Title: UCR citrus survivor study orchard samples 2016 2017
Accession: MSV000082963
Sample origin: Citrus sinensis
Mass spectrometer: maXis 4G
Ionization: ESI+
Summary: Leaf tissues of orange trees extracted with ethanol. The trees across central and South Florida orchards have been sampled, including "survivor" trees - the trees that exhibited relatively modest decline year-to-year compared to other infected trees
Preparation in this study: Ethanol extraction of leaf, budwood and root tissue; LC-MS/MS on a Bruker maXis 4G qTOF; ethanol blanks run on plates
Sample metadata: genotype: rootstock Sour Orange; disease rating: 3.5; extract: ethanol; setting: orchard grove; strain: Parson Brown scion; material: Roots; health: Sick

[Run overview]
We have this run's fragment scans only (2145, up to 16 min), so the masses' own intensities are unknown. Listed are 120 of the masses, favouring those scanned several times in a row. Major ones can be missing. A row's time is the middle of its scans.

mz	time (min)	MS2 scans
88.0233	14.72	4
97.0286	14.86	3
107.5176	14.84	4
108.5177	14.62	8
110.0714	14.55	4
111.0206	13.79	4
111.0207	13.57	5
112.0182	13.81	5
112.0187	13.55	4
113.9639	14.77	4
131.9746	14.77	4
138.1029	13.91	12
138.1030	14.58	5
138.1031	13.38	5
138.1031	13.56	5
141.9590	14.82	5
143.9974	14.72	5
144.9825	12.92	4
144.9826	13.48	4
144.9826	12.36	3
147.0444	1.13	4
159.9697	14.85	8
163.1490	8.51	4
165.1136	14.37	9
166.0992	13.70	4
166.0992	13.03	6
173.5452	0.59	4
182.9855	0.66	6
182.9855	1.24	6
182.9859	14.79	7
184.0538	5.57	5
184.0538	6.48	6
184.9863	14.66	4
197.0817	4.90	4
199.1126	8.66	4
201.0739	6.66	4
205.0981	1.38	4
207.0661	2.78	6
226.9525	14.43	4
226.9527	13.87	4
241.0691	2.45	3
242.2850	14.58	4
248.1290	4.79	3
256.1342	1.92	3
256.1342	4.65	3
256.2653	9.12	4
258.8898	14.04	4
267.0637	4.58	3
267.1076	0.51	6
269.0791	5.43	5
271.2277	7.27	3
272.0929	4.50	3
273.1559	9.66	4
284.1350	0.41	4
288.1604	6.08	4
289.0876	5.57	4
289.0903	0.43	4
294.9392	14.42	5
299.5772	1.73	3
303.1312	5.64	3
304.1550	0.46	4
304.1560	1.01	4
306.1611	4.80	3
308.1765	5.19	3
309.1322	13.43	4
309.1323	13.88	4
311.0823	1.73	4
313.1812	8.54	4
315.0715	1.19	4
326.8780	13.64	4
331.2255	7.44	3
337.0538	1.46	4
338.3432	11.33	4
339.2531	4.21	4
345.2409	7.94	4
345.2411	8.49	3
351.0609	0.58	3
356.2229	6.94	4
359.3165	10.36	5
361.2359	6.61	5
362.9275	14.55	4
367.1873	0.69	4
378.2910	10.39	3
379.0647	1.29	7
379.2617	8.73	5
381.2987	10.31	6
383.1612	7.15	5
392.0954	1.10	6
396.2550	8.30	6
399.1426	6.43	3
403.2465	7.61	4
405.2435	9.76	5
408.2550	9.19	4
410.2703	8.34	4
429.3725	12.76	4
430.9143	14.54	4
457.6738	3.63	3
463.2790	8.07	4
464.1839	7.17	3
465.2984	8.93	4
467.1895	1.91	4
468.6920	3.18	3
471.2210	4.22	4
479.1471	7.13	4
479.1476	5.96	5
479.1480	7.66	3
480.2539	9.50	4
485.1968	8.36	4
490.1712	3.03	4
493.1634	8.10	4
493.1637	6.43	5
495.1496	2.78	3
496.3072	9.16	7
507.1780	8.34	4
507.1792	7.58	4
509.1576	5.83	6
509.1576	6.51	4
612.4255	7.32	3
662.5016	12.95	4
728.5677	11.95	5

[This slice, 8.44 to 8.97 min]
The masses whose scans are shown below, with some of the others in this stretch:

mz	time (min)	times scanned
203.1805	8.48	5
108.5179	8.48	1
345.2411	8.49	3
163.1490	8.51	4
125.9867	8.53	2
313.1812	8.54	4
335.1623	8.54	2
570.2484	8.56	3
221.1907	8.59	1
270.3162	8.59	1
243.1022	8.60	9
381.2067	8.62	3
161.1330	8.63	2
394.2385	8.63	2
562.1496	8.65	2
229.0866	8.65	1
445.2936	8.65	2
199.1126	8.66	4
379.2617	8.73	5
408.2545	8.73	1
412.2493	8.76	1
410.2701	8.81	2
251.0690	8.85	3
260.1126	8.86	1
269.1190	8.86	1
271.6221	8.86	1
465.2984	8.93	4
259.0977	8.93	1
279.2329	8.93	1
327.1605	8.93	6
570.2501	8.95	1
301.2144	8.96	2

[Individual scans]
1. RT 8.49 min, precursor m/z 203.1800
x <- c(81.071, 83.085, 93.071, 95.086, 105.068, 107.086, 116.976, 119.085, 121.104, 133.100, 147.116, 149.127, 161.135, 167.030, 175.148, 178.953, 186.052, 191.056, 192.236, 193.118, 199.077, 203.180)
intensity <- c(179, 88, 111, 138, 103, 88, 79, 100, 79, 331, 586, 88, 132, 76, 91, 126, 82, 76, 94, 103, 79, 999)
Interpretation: Composition C15H23+; not identified further.

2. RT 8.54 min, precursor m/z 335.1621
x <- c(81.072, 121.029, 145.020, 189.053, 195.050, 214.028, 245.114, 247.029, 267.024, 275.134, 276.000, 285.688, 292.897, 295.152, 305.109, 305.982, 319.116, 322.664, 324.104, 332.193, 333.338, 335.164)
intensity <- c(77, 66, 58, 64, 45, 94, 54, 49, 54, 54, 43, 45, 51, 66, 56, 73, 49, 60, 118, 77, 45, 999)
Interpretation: Composition C20H24NaO3+; not identified further. This ion alone may not settle the call.

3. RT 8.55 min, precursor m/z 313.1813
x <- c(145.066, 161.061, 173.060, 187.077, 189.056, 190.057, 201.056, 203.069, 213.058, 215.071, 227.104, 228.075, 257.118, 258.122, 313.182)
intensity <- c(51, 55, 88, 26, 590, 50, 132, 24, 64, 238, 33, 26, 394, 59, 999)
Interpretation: Likely formula C20H24O3 ([M+H]+, ion C20H25O3+). Confidence 0.95.
Annotated peaks: 145.066 = C10H9O+; 161.061 = C10H9O2+; 173.060 = C11H9O2+; 187.077 = C12H11O2+; 189.056 = C11H9O3+; 201.056 = C12H9O3+; 203.069 = C12H11O3+; 215.071 = C13H11O3+ (loss of C7H14); 257.118 = C16H17O3+ (loss of C4H8)

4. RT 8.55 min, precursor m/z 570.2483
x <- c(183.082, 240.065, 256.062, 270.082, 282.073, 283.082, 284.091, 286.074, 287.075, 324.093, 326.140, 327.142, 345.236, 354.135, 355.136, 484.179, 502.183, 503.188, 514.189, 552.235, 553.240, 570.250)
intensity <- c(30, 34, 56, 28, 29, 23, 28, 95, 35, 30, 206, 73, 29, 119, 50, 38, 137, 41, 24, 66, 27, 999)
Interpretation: Neutral losses: C4H8 to 514.189. Candidate ion formulas, none certain: C26H40N3O9S+, score 0.12. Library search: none.

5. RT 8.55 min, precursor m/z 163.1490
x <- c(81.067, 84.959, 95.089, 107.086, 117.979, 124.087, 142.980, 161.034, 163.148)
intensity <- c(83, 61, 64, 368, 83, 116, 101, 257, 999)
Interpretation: Composition C12H19+; not identified further. A better scan would help confirm this.

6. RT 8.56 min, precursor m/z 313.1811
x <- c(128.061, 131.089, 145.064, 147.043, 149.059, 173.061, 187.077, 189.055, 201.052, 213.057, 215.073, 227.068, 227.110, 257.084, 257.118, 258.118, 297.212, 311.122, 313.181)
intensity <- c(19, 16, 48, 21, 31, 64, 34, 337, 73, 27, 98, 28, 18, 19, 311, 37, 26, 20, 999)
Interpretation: Likely formula C20H24O3 ([M+H]+, ion C20H25O3+). Confidence 0.93.
Annotated peaks: 145.064 = C10H9O+; 147.043 = C9H7O2+; 149.059 = C9H9O2+; 173.061 = C11H9O2+; 187.077 = C12H11O2+; 189.055 = C11H9O3+; 257.118 = C16H17O3+ (loss of C4H8); 313.181 = C20H25O3+ (precursor)

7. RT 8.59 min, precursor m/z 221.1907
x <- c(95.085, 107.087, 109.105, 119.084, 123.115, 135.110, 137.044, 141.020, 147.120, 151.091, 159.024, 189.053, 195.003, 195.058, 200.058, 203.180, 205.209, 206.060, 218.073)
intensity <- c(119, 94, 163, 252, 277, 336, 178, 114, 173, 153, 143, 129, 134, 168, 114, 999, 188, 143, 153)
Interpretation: Composition C15H25O+; not identified further. Some main peaks are unassigned, so the spectrum may be mixed.

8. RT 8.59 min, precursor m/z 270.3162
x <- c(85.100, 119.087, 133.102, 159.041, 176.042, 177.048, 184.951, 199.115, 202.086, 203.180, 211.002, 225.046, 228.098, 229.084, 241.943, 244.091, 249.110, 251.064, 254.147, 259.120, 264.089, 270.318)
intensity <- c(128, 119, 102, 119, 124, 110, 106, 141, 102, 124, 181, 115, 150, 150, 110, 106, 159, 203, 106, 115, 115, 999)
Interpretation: Tentative composition C18H40N+. Some main peaks are unassigned, so the spectrum may be mixed.

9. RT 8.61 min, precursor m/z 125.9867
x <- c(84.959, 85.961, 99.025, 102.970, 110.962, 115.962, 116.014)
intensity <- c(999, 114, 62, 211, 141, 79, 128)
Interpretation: Probably not a sample metabolite as such: calcium adduct ion, CaC3H4NO2+. Confidence 0.65.

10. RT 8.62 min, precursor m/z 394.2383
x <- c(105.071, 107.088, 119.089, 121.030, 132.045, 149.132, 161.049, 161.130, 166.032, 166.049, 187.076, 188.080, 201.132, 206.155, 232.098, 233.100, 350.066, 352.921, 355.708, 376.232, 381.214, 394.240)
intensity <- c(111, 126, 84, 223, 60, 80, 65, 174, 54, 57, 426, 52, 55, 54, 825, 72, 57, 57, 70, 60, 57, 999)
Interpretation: Low-mass fragments fit 105.071 C8H9+. Candidate ion formulas, none certain: C22H36NO3S+, score 0.10. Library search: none.

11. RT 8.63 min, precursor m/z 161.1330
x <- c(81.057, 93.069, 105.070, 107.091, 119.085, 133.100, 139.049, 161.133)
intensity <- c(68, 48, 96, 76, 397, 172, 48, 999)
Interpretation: Composition C12H17+; not identified further. A better scan would help confirm this. Confidence 0.95.
Annotated peaks: 93.069 = C7H9+ (loss of C5H8); 105.070 = C8H9+ (loss of C4H8); 119.085 = C9H11+ (loss of C3H6); 161.133 = C12H17+ (precursor)
Ranked candidates for C12H18O [M+H-H2O]+: 1-ethenyl-2-methyl-5-prop-1-en-2-ylcyclohex-2-en-1-ol, C=CC1(O)CC(C(=C)C)CC=C1C: 0.12; CC1(C)C2CC=C(C3(O)CC3)C1C2: 0.06; 3-(6,6-dimethyl-2-bicyclo[3.1.1]hept-2-enyl)prop-2-en-1-ol, CC1(C)C2CC=C(C=CCO)C1C2: 0.03; 4,7-dimethyl-2,3,4,4a,5,6-hexahydronaphthalen-2-ol, CC1=CC2=CC(O)CC(C)C2CC1: 0.03; other: 0.76

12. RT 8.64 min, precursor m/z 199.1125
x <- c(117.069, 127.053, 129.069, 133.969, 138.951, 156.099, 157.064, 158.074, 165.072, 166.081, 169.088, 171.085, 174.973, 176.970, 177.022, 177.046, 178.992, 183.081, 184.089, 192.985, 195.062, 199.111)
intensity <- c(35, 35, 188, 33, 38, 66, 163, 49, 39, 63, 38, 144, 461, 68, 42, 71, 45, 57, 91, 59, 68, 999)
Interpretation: Composition C14H15O+; not identified further. A better scan would help confirm this.

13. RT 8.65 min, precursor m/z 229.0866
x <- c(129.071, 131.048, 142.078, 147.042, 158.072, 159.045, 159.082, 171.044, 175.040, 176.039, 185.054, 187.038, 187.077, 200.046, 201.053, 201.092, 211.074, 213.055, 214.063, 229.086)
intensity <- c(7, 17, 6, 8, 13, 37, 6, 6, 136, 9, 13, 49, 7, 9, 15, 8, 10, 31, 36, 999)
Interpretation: Composition C14H13O3+; not identified further. Confidence 1.00.
Annotated peaks: 129.071 = C10H9+; 159.045 = C10H7O2+ (loss of C4H6O); 159.082 = C11H11O+ (loss of C3H2O2); 171.044 = C11H7O2+ (loss of C3H6O); 175.040 = C10H7O3+ (loss of C4H6); 187.038 = C11H7O3+ (loss of C3H6); 187.077 = C12H11O2+ (loss of C2H2O); 201.053 = C12H9O3+ (loss of C2H4); 201.092 = C13H13O2+ (loss of CO); 213.055 = C13H9O3+ (loss of CH4); 229.086 = C14H13O3+ (precursor)

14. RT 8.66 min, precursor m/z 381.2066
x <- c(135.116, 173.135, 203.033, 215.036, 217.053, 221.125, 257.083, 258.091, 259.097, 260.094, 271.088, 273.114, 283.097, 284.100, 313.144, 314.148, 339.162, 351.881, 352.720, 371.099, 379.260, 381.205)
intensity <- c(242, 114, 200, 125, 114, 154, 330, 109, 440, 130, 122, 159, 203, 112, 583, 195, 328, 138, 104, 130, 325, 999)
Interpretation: Tentative composition C24H29O4+. A better scan would help confirm this.

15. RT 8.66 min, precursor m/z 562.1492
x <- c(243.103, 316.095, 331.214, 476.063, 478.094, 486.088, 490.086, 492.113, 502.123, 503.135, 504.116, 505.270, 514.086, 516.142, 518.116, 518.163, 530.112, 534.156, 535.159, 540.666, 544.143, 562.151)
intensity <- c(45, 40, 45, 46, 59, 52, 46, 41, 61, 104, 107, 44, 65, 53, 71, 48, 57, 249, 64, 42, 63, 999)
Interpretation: Tentative composition C33H24NO8+. A better scan would help confirm this.

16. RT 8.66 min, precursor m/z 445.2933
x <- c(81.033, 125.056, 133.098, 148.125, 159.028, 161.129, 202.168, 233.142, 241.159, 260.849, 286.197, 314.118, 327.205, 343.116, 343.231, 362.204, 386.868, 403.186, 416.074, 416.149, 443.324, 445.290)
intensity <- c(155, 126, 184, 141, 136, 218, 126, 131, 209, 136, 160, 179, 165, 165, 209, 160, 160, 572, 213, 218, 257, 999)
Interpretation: Composition C25H42NaO5+; not identified further. A better scan would help confirm this. Some main peaks are unassigned, so the spectrum may be mixed.

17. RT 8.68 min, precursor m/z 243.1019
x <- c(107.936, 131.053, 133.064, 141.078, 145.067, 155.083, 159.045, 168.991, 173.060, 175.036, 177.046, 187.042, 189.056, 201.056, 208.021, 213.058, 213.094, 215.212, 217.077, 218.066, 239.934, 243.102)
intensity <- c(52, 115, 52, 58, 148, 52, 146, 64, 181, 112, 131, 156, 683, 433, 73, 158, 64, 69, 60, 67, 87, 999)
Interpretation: Composition C15H15O3+; not identified further. Confidence 0.99.
Annotated peaks: 133.064 = C9H9O+; 159.045 = C10H7O2+ (loss of C5H8O); 173.060 = C11H9O2+ (loss of C4H6O); 189.056 = C11H9O3+ (loss of C4H6); 201.056 = C12H9O3+ (loss of C3H6); 243.102 = C15H15O3+ (precursor)
Ranked candidates for C15H16O4 [M+H-H2O]+: Auraptenol, C=C(C)C(O)Cc1c(OC)ccc2ccc(=O)oc12: 0.20; other: 0.80

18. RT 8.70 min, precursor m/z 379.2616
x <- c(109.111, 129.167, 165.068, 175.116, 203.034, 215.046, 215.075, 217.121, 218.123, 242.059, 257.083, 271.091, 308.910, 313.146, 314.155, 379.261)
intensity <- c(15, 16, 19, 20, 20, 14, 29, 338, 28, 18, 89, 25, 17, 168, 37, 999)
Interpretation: Composition C24H36NaO2+; not identified further. This ion alone may not settle the call. Confidence 0.95.

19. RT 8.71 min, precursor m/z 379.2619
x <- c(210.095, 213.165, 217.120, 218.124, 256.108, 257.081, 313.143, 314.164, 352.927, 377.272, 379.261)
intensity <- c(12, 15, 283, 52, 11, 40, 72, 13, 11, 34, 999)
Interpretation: Composition C24H36NaO2+; not identified further. This ion alone may not settle the call. Confidence 0.97.
Annotated peaks: 213.165 = C16H21+; 217.120 = C12H18NaO2+; 379.261 = C24H36NaO2+ (precursor)

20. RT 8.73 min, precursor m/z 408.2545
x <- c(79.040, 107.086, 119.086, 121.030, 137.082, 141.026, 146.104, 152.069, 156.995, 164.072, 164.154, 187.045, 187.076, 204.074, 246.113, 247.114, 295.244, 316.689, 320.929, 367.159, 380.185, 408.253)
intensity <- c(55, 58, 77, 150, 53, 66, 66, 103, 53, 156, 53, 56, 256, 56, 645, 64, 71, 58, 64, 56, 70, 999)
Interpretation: Low-mass fragments fit 119.086 C9H11+, 107.086 C8H11+. No confident formula. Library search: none.

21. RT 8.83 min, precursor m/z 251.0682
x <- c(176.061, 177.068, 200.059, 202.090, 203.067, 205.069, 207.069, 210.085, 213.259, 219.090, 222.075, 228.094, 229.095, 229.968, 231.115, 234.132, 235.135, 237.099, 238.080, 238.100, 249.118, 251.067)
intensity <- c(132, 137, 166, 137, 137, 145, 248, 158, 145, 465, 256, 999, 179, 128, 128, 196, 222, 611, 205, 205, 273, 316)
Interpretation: Composition C14H12NaO3+; not identified further. This ion alone may not settle the call. Some main peaks are unassigned, so the spectrum may be mixed.

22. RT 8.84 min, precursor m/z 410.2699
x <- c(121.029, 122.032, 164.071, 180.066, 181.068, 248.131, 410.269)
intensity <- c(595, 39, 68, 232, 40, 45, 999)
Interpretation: Tentative composition C26H36NO3+. Confidence 0.81.
Annotated peaks: 121.029 = C7H5O2+; 164.071 = C9H10NO2+; 180.066 = C9H10NO3+; 248.131 = C14H18NO3+; 410.269 = C26H36NO3+ (precursor)

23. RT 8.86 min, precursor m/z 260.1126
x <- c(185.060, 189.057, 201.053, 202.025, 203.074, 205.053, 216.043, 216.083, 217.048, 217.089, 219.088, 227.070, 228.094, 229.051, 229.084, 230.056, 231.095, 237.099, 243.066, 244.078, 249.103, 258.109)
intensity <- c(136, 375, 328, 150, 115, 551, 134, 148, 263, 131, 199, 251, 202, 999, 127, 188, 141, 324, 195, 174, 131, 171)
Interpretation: Probably not a sample metabolite as such: calcium adduct ion, CaC11H24O2S+. Confidence 0.57.

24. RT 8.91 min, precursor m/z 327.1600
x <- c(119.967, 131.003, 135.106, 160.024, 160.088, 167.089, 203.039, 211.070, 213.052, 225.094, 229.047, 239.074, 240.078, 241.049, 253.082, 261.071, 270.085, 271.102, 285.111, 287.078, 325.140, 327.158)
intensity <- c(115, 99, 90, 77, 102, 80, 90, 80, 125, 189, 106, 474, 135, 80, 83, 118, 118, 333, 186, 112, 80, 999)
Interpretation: Composition C20H23O4+; not identified further. A better scan would help confirm this.

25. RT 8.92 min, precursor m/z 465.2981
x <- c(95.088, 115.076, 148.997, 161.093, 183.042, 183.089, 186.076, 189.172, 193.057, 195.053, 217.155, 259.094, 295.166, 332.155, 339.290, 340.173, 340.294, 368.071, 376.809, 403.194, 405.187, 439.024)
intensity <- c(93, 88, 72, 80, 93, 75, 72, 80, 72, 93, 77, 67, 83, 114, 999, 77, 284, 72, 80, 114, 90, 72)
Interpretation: Likely formula C23H45O7P ([M+H]+, ion C23H46O7P+). A better scan would help confirm this. Confidence 0.73.
Annotated peaks: 115.076 = C6H11O2+; 183.042 = C5H12O5P+; 259.094 = C8H20O7P+; 295.166 = C13H28O5P+; 339.290 = C21H39O3+
Ranked candidates for C23H45O7P [M+H]+: CCCCCCCCC=CCCCCCCCC(=O)OCC(O)COP(=O)(OC)OC: 0.23; CCCCCCCCC=CCCCCCCCC(=O)OCC(O)COP(=O)(O)OCC: 0.21; CCCCCCCCCCCCCCCC=CC(=O)OCC(O)COP(=O)(O)OCC: 0.05; other: 0.51

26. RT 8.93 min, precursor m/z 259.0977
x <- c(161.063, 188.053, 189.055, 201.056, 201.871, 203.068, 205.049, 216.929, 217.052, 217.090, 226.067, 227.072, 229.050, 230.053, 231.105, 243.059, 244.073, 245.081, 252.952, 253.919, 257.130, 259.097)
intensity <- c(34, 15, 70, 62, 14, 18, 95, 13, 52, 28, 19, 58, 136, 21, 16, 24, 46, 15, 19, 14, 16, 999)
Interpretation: Likely formula C15H14O4 ([M+H]+, ion C15H15O4+). Confidence 0.71.
Annotated peaks: 189.055 = C11H9O3+ (loss of C4H6O); 201.056 = C12H9O3+ (loss of C3H6O); 205.049 = C11H9O4+ (loss of C4H6); 217.052 = C12H9O4+ (loss of C3H6); 227.072 = C14H11O3+ (loss of CH4O); 229.050 = C13H9O4+ (loss of C2H6); 245.081 = C14H13O4+ (loss of CH2); 259.097 = C15H15O4+ (precursor)

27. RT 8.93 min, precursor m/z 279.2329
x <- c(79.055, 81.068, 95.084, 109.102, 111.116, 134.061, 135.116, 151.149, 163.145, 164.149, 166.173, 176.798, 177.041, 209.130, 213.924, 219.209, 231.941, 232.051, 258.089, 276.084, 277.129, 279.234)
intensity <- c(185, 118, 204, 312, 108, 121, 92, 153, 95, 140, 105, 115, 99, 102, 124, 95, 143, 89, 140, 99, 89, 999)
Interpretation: Composition C18H31O2+; not identified further.

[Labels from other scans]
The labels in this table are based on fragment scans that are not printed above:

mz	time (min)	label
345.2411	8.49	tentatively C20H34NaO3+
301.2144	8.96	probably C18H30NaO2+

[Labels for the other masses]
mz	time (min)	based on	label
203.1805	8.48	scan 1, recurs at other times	probably C15H23+ (perhaps background, or a peak's tail)
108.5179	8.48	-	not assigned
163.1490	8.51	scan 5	probably C12H19+
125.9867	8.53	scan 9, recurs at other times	probably a calcium adduct ion (perhaps background, or a peak's tail)
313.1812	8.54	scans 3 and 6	probably C20H24O3 [M+H]+
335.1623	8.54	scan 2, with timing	probably [M+Na]+ of the molecule that gives 313.1812 (C20H24O3)
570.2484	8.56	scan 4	not assigned
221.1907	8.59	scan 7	probably C15H25O+ (the spectrum may be mixed)
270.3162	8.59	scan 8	tentatively C18H40N+ (the spectrum may be mixed)
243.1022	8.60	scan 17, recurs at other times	C15H15O3+ (perhaps background, or a peak's tail)
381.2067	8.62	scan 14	tentatively C24H29O4+
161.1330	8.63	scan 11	probably C12H17+
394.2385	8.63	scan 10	not assigned
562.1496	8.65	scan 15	tentatively C33H24NO8+
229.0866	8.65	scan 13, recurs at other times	C14H13O3+ (perhaps background, or a peak's tail)
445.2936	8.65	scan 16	probably C25H42NaO5+ (the spectrum may be mixed)
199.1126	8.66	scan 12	probably C14H15O+
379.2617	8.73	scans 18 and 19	probably C24H36NaO2+
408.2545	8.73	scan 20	not assigned
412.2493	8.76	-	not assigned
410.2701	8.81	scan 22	tentatively C26H36NO3+
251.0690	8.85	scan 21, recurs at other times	probably C14H12NaO3+ (the spectrum may be mixed) (perhaps background, or a peak's tail)
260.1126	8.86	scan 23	probably a calcium adduct ion
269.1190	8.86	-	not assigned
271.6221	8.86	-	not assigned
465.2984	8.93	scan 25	probably C23H45O7P [M+H]+
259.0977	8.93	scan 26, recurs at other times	probably C15H14O4 [M+H]+ (perhaps background, or a peak's tail)
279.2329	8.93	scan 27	probably C18H31O2+
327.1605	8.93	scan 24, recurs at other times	probably C20H23O4+ (perhaps background, or a peak's tail)
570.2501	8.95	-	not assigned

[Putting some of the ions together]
- At 8.54 min, 2 masses probably come from one molecule, C20H24O3: 313.1812 [M+H]+ and 335.1623 [M+Na]+.